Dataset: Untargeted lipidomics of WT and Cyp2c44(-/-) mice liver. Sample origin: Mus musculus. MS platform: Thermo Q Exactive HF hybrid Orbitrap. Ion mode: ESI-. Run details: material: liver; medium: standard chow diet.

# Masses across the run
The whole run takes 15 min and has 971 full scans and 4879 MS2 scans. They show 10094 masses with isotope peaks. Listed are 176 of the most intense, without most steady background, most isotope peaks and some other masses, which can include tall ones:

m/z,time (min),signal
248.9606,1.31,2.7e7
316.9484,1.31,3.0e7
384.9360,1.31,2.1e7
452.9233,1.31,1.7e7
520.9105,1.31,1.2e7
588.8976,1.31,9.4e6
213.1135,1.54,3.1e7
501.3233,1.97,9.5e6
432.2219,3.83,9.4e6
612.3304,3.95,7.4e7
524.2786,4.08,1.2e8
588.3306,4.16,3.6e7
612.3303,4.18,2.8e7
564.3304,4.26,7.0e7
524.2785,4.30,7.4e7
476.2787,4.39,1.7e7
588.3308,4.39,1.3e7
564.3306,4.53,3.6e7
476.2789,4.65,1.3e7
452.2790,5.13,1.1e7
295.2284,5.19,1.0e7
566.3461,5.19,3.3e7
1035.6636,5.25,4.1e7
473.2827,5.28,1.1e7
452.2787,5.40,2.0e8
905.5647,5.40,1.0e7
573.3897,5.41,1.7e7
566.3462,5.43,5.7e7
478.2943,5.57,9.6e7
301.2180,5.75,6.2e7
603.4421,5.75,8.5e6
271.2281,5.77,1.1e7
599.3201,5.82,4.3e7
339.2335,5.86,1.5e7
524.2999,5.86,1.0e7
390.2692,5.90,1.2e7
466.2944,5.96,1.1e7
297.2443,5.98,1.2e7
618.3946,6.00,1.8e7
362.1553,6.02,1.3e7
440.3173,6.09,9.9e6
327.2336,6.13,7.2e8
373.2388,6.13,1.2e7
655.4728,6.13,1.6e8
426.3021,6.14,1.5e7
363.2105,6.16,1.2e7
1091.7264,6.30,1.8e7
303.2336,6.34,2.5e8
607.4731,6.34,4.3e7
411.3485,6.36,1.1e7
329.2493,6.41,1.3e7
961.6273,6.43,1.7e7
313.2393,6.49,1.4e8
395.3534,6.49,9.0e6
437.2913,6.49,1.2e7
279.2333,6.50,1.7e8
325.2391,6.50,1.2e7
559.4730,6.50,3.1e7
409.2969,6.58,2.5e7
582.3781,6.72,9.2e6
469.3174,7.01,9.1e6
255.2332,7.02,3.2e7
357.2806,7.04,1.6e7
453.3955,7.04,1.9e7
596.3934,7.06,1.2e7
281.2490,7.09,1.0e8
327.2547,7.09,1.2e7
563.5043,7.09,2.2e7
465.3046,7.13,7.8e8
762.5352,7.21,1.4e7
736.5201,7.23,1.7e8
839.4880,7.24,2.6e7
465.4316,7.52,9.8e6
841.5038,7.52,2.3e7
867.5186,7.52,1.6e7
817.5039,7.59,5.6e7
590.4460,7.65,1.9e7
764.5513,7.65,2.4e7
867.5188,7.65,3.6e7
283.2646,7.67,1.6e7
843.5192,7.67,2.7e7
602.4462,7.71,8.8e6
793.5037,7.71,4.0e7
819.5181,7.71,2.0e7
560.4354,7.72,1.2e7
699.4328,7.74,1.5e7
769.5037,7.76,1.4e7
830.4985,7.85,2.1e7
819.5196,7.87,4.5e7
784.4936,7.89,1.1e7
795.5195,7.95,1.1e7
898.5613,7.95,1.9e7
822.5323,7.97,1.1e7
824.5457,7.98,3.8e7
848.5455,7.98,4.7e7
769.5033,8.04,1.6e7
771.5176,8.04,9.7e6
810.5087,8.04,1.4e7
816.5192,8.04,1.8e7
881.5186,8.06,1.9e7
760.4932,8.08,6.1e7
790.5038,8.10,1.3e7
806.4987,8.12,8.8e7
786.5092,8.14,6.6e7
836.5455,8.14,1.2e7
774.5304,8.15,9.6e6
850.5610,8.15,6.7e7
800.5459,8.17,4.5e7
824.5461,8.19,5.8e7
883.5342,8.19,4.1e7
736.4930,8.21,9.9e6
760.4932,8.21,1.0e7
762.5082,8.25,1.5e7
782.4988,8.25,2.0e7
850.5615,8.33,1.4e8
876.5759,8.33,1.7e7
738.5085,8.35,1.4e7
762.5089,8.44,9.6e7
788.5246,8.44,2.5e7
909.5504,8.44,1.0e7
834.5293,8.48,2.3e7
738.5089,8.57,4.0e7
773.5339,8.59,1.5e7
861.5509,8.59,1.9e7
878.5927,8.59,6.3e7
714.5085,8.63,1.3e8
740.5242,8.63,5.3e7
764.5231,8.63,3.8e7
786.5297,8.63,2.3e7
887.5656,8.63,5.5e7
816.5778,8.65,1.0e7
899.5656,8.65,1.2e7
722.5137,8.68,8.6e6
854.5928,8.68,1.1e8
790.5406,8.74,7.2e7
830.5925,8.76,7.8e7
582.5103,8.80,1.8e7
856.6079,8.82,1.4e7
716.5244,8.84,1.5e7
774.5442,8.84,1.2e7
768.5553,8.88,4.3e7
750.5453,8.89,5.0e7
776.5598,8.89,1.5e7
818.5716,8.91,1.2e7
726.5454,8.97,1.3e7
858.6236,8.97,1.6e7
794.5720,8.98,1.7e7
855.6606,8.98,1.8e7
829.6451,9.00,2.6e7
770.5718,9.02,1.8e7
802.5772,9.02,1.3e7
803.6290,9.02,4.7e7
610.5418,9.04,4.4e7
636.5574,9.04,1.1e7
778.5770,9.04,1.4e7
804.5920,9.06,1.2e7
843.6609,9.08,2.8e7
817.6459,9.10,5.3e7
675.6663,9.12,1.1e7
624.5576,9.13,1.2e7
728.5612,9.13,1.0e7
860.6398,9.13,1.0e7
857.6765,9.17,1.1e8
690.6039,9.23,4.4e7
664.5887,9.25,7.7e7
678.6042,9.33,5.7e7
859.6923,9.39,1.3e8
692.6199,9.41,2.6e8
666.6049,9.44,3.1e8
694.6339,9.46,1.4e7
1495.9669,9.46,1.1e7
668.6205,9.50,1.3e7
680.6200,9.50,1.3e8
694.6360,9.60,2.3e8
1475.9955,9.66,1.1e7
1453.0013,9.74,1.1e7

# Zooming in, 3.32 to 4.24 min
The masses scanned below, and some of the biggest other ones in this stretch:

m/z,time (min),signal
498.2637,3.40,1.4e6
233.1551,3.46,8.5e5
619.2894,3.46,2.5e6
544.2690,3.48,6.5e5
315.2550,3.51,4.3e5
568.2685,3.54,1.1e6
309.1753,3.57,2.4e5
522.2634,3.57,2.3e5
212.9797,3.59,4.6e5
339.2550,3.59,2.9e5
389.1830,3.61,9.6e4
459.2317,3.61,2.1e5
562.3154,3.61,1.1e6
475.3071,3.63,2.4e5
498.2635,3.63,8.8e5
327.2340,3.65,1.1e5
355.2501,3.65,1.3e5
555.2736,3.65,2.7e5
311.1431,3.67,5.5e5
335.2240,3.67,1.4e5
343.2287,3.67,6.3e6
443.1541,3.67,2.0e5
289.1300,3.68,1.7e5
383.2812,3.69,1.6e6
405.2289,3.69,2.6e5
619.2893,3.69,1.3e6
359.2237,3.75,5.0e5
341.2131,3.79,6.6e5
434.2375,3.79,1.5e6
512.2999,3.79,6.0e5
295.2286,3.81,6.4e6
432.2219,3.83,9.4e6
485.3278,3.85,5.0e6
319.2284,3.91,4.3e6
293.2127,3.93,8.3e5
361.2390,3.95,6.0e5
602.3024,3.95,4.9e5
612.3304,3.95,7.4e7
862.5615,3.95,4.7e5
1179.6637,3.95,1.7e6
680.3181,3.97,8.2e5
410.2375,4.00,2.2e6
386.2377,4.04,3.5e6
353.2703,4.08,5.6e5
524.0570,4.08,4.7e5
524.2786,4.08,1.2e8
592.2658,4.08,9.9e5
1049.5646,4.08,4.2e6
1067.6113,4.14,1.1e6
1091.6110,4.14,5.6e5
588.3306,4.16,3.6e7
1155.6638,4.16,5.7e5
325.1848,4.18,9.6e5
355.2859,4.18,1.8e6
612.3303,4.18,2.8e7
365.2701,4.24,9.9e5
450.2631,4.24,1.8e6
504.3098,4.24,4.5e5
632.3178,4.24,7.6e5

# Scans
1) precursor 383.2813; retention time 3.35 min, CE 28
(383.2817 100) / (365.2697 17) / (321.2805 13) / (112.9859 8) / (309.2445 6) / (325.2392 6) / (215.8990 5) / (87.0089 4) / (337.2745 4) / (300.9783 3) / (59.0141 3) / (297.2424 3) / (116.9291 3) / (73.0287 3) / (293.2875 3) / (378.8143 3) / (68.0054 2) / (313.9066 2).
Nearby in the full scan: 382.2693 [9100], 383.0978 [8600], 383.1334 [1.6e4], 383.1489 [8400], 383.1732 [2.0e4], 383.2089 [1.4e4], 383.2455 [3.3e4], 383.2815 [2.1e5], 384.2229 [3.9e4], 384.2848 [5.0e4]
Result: The ion is C22H39O5-.
Peak formulas, by exact mass:
383.2817 precursor
365.2697 C22H37O4- (H2O lost)
337.2745 C21H37O3- (CH2O2 lost)
325.2392 C19H33O4- (C3H6O lost)
321.2805 C21H37O2- (CH2O3 lost)
309.2445 C19H33O3- (C3H6O2 lost)
87.0089 C3H3O3-
73.0287 C3H5O2-
59.0141 C2H3O2-

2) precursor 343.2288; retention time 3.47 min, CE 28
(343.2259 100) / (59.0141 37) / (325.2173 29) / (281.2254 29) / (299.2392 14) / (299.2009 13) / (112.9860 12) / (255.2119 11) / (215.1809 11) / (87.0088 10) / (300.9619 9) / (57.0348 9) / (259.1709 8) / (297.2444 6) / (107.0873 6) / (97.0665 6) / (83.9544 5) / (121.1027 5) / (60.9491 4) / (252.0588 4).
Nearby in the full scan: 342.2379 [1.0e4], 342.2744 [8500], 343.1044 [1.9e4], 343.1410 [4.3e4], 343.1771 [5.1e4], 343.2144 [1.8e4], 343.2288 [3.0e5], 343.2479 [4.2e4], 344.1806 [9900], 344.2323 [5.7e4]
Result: Losses from the precursor: H2O to 325.2173, CO2 to 299.2392. Fragments with one fitting formula: 121.1027 C9H13-, 107.0873 C8H11-, 97.0665 C6H9O-, 87.0088 C3H3O3-, 59.0141 C2H3O2-, 57.0348 C3H5O-. No confident formula. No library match.

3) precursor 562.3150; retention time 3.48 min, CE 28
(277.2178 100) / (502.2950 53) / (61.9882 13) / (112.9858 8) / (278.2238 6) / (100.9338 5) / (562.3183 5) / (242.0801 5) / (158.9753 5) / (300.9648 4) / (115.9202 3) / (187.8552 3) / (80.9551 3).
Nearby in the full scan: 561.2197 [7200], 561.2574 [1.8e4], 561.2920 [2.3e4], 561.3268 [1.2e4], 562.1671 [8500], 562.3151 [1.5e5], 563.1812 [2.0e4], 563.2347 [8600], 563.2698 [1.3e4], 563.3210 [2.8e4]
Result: lysophosphatidylcholine; LPC 18:3; C26H48NO7P; [M+HCOO]-. Double-bond position and branching are not determined.
Peak formulas, by exact mass:
562.3183 precursor
502.2950 C25H45NO7P- (C2H4O2 lost)
277.2178 C18H29O2-
242.0801 C7H17NO6P-

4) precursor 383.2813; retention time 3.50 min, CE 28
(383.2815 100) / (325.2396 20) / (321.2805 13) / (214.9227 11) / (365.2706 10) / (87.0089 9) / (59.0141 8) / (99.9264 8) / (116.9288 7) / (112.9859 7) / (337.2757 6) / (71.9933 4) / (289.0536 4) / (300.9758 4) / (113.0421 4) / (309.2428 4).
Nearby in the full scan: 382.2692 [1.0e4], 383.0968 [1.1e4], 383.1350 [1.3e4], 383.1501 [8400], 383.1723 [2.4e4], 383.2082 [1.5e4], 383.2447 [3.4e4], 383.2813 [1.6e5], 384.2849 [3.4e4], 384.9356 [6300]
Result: The ion is C22H39O5-.
Peak formulas, by exact mass:
383.2815 precursor
365.2706 C22H37O4- (H2O lost)
337.2757 C21H37O3- (CH2O2 lost)
325.2396 C19H33O4- (C3H6O lost)
321.2805 C21H37O2- (CH2O3 lost)
87.0089 C3H3O3-
59.0141 C2H3O2-

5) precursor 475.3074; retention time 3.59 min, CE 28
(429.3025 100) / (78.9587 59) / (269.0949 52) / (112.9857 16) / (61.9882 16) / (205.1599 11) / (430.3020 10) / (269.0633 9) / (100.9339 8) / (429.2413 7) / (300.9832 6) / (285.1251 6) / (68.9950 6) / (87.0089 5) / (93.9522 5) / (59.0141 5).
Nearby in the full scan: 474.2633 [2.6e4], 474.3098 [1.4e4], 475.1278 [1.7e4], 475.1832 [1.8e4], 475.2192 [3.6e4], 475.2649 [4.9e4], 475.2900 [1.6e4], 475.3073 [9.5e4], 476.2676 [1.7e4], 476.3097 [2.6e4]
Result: Ion formula probably C28H43O6-. The spectrum may be mixed.

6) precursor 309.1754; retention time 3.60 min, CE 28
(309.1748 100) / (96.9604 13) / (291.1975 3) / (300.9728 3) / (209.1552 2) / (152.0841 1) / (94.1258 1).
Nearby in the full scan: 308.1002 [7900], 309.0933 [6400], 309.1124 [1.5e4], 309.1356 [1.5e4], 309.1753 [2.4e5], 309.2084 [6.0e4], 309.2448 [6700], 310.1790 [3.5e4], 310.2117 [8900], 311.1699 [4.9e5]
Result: Likely C12-ae1s (tentative), CCCCCCCCCCCCOCCOS(=O)(=O)O or a close isomer (C14H30O5S, [M-H]-). Likely class: Organic sulfuric acids and derivatives. A better scan would help confirm this.
Peak formulas, by exact mass:
309.1748 precursor
209.1552 C13H21O2-
152.0841 C9H12O2-•
96.9604 HO4S-

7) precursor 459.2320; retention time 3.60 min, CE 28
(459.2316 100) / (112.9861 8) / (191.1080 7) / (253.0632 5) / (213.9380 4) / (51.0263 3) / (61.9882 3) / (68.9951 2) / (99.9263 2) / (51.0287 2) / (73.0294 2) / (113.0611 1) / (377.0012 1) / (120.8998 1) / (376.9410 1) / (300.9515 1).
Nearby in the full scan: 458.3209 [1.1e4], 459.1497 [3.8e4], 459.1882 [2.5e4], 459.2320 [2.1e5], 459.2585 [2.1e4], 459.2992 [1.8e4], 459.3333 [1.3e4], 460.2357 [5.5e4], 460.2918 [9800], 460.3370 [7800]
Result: Fragments with one fitting formula: 113.0611 C6H9O2-, 73.0294 C3H5O2-. No confident formula. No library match.

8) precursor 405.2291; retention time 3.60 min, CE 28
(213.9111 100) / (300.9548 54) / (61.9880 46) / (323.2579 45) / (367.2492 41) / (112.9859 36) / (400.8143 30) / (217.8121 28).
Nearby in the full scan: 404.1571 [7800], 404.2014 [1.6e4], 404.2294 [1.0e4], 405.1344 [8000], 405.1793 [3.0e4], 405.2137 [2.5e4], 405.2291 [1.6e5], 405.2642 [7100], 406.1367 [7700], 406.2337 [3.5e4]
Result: Ion formula probably C23H33O6-. This ion alone may not settle the call. Some main peaks are unassigned, so the spectrum may be mixed.

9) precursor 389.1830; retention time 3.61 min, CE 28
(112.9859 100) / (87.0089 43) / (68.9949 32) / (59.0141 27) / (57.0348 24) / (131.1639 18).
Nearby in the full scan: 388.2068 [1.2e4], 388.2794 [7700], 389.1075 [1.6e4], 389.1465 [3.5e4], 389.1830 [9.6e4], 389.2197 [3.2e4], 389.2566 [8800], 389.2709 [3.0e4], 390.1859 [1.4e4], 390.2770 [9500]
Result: Fragments with one fitting formula: 87.0089 C3H3O3-, 59.0141 C2H3O2-, 57.0348 C3H5O-. No confident formula. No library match. The spectrum may be mixed.

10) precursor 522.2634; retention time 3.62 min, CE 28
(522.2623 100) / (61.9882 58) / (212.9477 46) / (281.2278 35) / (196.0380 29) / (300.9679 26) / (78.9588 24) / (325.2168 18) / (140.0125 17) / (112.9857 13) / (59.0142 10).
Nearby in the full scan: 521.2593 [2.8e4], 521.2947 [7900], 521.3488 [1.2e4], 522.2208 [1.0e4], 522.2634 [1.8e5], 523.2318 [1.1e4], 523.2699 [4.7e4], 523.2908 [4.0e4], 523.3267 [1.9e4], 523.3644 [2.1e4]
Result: Ion formula probably C27H41NO7P-. Likely class: Glycerophospholipids.
Peak formulas, by exact mass:
522.2623 precursor
325.2168 C22H29O2-
281.2278 C21H29-
196.0380 C5H11NO5P-
140.0125 C2H7NO4P-
78.9588 O3P-
59.0142 C2H3O2-

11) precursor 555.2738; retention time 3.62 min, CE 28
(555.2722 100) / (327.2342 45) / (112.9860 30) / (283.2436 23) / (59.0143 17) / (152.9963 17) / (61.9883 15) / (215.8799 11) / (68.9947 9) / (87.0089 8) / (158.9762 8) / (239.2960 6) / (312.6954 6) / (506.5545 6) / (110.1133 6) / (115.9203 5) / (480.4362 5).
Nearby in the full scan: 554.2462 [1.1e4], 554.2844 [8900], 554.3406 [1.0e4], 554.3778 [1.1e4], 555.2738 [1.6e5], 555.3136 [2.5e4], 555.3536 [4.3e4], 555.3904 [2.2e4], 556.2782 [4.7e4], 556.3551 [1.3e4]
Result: Fragments with one fitting formula: 87.0089 C3H3O3-, 59.0143 C2H3O2-. No confident formula. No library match.

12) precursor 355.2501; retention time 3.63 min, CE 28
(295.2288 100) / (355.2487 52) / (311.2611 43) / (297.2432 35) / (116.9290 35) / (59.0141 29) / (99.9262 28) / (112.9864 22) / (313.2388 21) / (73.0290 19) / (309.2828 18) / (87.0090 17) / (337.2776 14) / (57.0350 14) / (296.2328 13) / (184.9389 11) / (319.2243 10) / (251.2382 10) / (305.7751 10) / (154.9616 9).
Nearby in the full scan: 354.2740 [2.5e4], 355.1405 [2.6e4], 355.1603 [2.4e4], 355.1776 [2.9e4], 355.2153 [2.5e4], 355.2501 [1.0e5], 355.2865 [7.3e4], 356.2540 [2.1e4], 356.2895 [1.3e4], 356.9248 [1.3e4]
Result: Losses from the precursor: CO2 to 311.2611, C2H4O2 to 295.2288. Fragments with one fitting formula: 87.0090 C3H3O3-, 73.0290 C3H5O2-, 59.0141 C2H3O2-, 57.0350 C3H5O-. No confident formula. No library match. The spectrum may be mixed.

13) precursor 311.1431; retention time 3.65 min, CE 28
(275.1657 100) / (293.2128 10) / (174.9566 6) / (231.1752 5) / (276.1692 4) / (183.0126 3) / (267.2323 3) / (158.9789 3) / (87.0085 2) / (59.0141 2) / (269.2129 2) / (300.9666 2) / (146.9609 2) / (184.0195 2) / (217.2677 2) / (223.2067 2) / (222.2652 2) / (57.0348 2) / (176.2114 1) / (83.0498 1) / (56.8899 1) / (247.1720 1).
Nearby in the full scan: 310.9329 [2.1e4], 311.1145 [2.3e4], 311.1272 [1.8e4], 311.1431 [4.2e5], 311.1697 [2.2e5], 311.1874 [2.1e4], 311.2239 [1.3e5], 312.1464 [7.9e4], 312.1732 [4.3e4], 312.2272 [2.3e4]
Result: Ion formula probably C17H24ClO3-. This ion alone may not settle the call. The spectrum may be mixed.
Peak formulas, by exact mass:
275.1657 C17H23O3- (HCl lost)
231.1752 C16H23O- (CHClO2 lost)

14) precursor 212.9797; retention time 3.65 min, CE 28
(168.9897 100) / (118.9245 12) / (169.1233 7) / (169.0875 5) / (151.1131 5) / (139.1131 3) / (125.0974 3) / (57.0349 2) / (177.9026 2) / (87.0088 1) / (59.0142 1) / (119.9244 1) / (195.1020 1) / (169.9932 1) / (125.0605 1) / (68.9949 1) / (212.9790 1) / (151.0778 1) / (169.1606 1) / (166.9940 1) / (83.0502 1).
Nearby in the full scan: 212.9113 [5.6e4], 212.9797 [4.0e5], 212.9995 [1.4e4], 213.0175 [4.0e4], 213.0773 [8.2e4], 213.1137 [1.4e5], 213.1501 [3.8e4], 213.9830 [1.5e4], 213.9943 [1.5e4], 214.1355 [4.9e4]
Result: Likely PFBA, O=C(O)C(F)(F)C(F)(F)C(F)(F)F or a close isomer (C4HF7O2, [M-H]-). Likely class: Alkyl halides.
Peak formulas, by exact mass:
212.9790 precursor
168.9897 C3F7- (CO2 lost)
Candidates for C4HF7O2 [M-H]-, with the chance of each:
PFBA, O=C(O)C(F)(F)C(F)(F)C(F)(F)F: 0.48
other: 0.52

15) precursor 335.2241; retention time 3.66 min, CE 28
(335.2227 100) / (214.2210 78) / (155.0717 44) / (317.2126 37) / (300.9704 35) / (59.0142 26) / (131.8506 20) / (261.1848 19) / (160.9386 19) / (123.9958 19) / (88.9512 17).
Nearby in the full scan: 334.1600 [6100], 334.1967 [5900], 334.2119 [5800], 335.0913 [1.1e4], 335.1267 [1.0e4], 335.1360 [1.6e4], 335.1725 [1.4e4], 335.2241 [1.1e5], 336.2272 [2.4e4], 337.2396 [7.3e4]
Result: Ion formula probably C20H31O4-. A better scan would help confirm this.

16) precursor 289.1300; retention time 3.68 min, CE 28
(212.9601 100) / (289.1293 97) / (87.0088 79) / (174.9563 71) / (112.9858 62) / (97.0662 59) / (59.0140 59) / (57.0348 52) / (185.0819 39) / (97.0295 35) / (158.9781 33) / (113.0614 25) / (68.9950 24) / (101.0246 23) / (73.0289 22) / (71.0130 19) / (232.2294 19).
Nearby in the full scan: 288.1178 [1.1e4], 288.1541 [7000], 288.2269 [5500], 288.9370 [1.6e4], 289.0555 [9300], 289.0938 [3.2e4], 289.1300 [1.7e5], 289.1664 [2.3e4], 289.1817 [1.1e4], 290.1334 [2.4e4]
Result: Ion formula probably C13H21O7-. A better scan would help confirm this.
Peak formulas, by exact mass:
289.1293 precursor
185.0819 C9H13O4-
113.0614 C6H9O2-
101.0246 C4H5O3-
97.0662 C6H9O-
97.0295 C5H5O2-
87.0088 C3H3O3-
73.0289 C3H5O2-
71.0130 C3H3O2-
59.0140 C2H3O2-
57.0348 C3H5O-

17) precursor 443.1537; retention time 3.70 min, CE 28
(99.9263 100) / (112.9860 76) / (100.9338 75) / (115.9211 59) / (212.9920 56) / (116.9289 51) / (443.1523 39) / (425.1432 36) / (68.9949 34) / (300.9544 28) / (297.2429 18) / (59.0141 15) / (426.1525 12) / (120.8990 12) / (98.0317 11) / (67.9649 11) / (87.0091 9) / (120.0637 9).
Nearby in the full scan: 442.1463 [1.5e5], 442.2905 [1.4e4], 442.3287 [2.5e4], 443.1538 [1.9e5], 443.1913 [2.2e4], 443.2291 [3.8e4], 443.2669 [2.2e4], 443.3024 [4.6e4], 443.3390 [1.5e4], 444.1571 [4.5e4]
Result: Ion formula probably C18H26F3O9-. This ion alone may not settle the call. Some main peaks are unassigned, so the spectrum may be mixed.

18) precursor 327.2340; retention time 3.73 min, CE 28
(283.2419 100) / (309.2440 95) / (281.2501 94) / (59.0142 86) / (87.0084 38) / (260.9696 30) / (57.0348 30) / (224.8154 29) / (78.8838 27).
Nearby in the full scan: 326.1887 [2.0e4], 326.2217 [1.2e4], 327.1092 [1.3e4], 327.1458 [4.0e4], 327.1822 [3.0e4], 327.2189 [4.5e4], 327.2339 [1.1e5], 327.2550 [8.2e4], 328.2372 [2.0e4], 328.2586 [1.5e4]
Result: Ion formula probably C22H31O2-. A better scan would help confirm this. The spectrum may be mixed.

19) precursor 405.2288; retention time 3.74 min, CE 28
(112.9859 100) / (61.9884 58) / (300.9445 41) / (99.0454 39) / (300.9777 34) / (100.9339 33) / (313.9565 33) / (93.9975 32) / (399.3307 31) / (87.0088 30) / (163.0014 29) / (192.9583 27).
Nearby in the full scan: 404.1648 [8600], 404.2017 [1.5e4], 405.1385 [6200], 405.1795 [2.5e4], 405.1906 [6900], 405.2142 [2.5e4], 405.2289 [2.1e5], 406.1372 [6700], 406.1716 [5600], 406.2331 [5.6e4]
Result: Ion formula probably C23H33O6-. This ion alone may not settle the call. Some main peaks are unassigned, so the spectrum may be mixed.

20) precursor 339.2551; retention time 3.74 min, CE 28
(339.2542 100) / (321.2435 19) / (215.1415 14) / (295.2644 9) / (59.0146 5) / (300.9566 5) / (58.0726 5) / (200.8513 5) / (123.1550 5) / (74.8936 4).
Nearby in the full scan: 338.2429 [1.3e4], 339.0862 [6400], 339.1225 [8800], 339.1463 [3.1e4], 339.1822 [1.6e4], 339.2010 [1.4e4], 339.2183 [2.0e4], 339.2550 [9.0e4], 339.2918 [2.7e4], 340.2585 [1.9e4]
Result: The ion is C20H35O4-. The spectrum may be mixed.

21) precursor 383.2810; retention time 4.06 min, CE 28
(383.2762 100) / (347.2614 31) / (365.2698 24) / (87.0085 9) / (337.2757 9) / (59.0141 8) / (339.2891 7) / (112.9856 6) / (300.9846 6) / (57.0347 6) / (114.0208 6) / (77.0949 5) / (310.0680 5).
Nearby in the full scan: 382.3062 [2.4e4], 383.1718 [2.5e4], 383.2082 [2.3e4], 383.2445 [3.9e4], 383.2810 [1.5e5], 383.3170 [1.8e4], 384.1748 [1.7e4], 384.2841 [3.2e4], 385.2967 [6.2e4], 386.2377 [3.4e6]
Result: Losses from the precursor: H2O to 365.2698, CH2O2 to 337.2757. Fragments with one fitting formula: 87.0085 C3H3O3-, 59.0141 C2H3O2-, 57.0347 C3H5O-. No confident formula. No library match.

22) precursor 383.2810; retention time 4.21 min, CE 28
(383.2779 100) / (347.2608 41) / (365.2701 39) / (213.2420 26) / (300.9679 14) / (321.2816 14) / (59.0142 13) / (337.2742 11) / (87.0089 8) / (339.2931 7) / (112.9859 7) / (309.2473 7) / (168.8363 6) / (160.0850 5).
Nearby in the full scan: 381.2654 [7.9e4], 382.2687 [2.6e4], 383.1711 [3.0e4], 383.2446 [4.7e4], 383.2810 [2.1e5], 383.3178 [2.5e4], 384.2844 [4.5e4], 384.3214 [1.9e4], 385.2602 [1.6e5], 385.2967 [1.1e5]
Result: Losses from the precursor: H2O to 365.2701, 2 H2O to 347.2608. Fragments with one fitting formula: 87.0089 C3H3O3-, 59.0142 C2H3O2-. No confident formula. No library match.

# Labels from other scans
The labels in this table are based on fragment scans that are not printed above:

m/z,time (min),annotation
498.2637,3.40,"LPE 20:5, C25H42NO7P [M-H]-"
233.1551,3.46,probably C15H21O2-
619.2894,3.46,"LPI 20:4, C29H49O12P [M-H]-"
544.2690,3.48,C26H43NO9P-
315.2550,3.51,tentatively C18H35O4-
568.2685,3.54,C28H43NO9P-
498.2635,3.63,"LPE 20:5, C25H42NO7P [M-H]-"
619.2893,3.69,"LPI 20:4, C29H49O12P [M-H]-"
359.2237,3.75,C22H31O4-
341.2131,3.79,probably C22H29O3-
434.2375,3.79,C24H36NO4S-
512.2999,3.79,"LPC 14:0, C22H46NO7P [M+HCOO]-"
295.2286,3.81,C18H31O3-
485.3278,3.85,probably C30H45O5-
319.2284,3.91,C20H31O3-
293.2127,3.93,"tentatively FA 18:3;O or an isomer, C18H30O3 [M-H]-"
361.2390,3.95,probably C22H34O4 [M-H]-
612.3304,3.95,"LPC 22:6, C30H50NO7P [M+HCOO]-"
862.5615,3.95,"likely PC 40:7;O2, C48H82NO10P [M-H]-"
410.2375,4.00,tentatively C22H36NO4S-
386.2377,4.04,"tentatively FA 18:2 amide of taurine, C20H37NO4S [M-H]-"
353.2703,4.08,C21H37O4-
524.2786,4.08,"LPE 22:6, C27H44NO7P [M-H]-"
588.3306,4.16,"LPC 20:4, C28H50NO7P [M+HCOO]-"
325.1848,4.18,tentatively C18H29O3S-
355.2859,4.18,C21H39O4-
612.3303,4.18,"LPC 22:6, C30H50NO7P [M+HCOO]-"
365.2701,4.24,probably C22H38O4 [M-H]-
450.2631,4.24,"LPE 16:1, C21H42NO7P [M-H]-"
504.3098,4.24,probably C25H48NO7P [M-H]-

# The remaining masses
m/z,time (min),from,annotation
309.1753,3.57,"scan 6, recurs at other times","likely C12-ae1s (tentative) or an isomer, C14H30O5S [M-H]-, usually a lab contaminant (perhaps background, or a peak's tail)"
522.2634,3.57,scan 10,tentatively C27H41NO7P-
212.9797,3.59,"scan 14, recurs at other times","likely PFBA or an isomer, C4HF7O2 [M-H]-, usually a lab contaminant (perhaps background, or a peak's tail)"
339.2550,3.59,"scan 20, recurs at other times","probably C20H35O4- (the spectrum may be mixed) (perhaps background, or a peak's tail)"
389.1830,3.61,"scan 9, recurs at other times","unlabelled (perhaps background, or a peak's tail)"
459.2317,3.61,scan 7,unlabelled
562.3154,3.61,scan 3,"LPC 18:3, C26H48NO7P [M+HCOO]-"
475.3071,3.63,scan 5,tentatively C28H43O6- (the spectrum may be mixed)
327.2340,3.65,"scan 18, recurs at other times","tentatively C22H31O2- (the spectrum may be mixed) (perhaps background, or a peak's tail)"
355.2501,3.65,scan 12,unlabelled
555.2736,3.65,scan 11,unlabelled
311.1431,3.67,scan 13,tentatively C17H24ClO3- (the spectrum may be mixed)
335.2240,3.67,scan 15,tentatively C20H31O4-
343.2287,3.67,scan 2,unlabelled
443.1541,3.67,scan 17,tentatively C18H26F3O9- (the spectrum may be mixed)
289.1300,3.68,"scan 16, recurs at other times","tentatively C13H21O7- (perhaps background, or a peak's tail)"
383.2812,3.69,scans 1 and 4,C22H39O5-
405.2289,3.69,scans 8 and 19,tentatively C23H33O6- (the spectrum may be mixed)
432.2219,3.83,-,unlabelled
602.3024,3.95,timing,probably [M+Cl]- of the molecule that gives 612.3304 (LPC 22:6)
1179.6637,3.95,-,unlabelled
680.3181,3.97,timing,probably [M+HCOO+HCOONa]- of the molecule that gives 612.3304 (LPC 22:6)
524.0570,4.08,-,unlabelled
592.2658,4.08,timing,probably [M-H+HCOONa]- of the molecule that gives 524.2786 (LPE 22:6)
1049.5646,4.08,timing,probably [2M-H]- of the molecule that gives 524.2786 (LPE 22:6)
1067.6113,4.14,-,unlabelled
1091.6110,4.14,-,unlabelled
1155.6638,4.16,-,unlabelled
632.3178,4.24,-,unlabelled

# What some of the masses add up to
- At 3.95 min, 3 masses probably come from one molecule, LPC 22:6 (C30H50NO7P): 612.3304 [M+HCOO]-, 602.3024 [M+Cl]- and 680.3181 [M+HCOO+HCOONa]-.
- At 4.08 min, 3 masses probably come from one molecule, LPE 22:6 (C27H44NO7P): 524.2786 [M-H]-, 592.2658 [M-H+HCOONa]- and 1049.5646 [2M-H]-.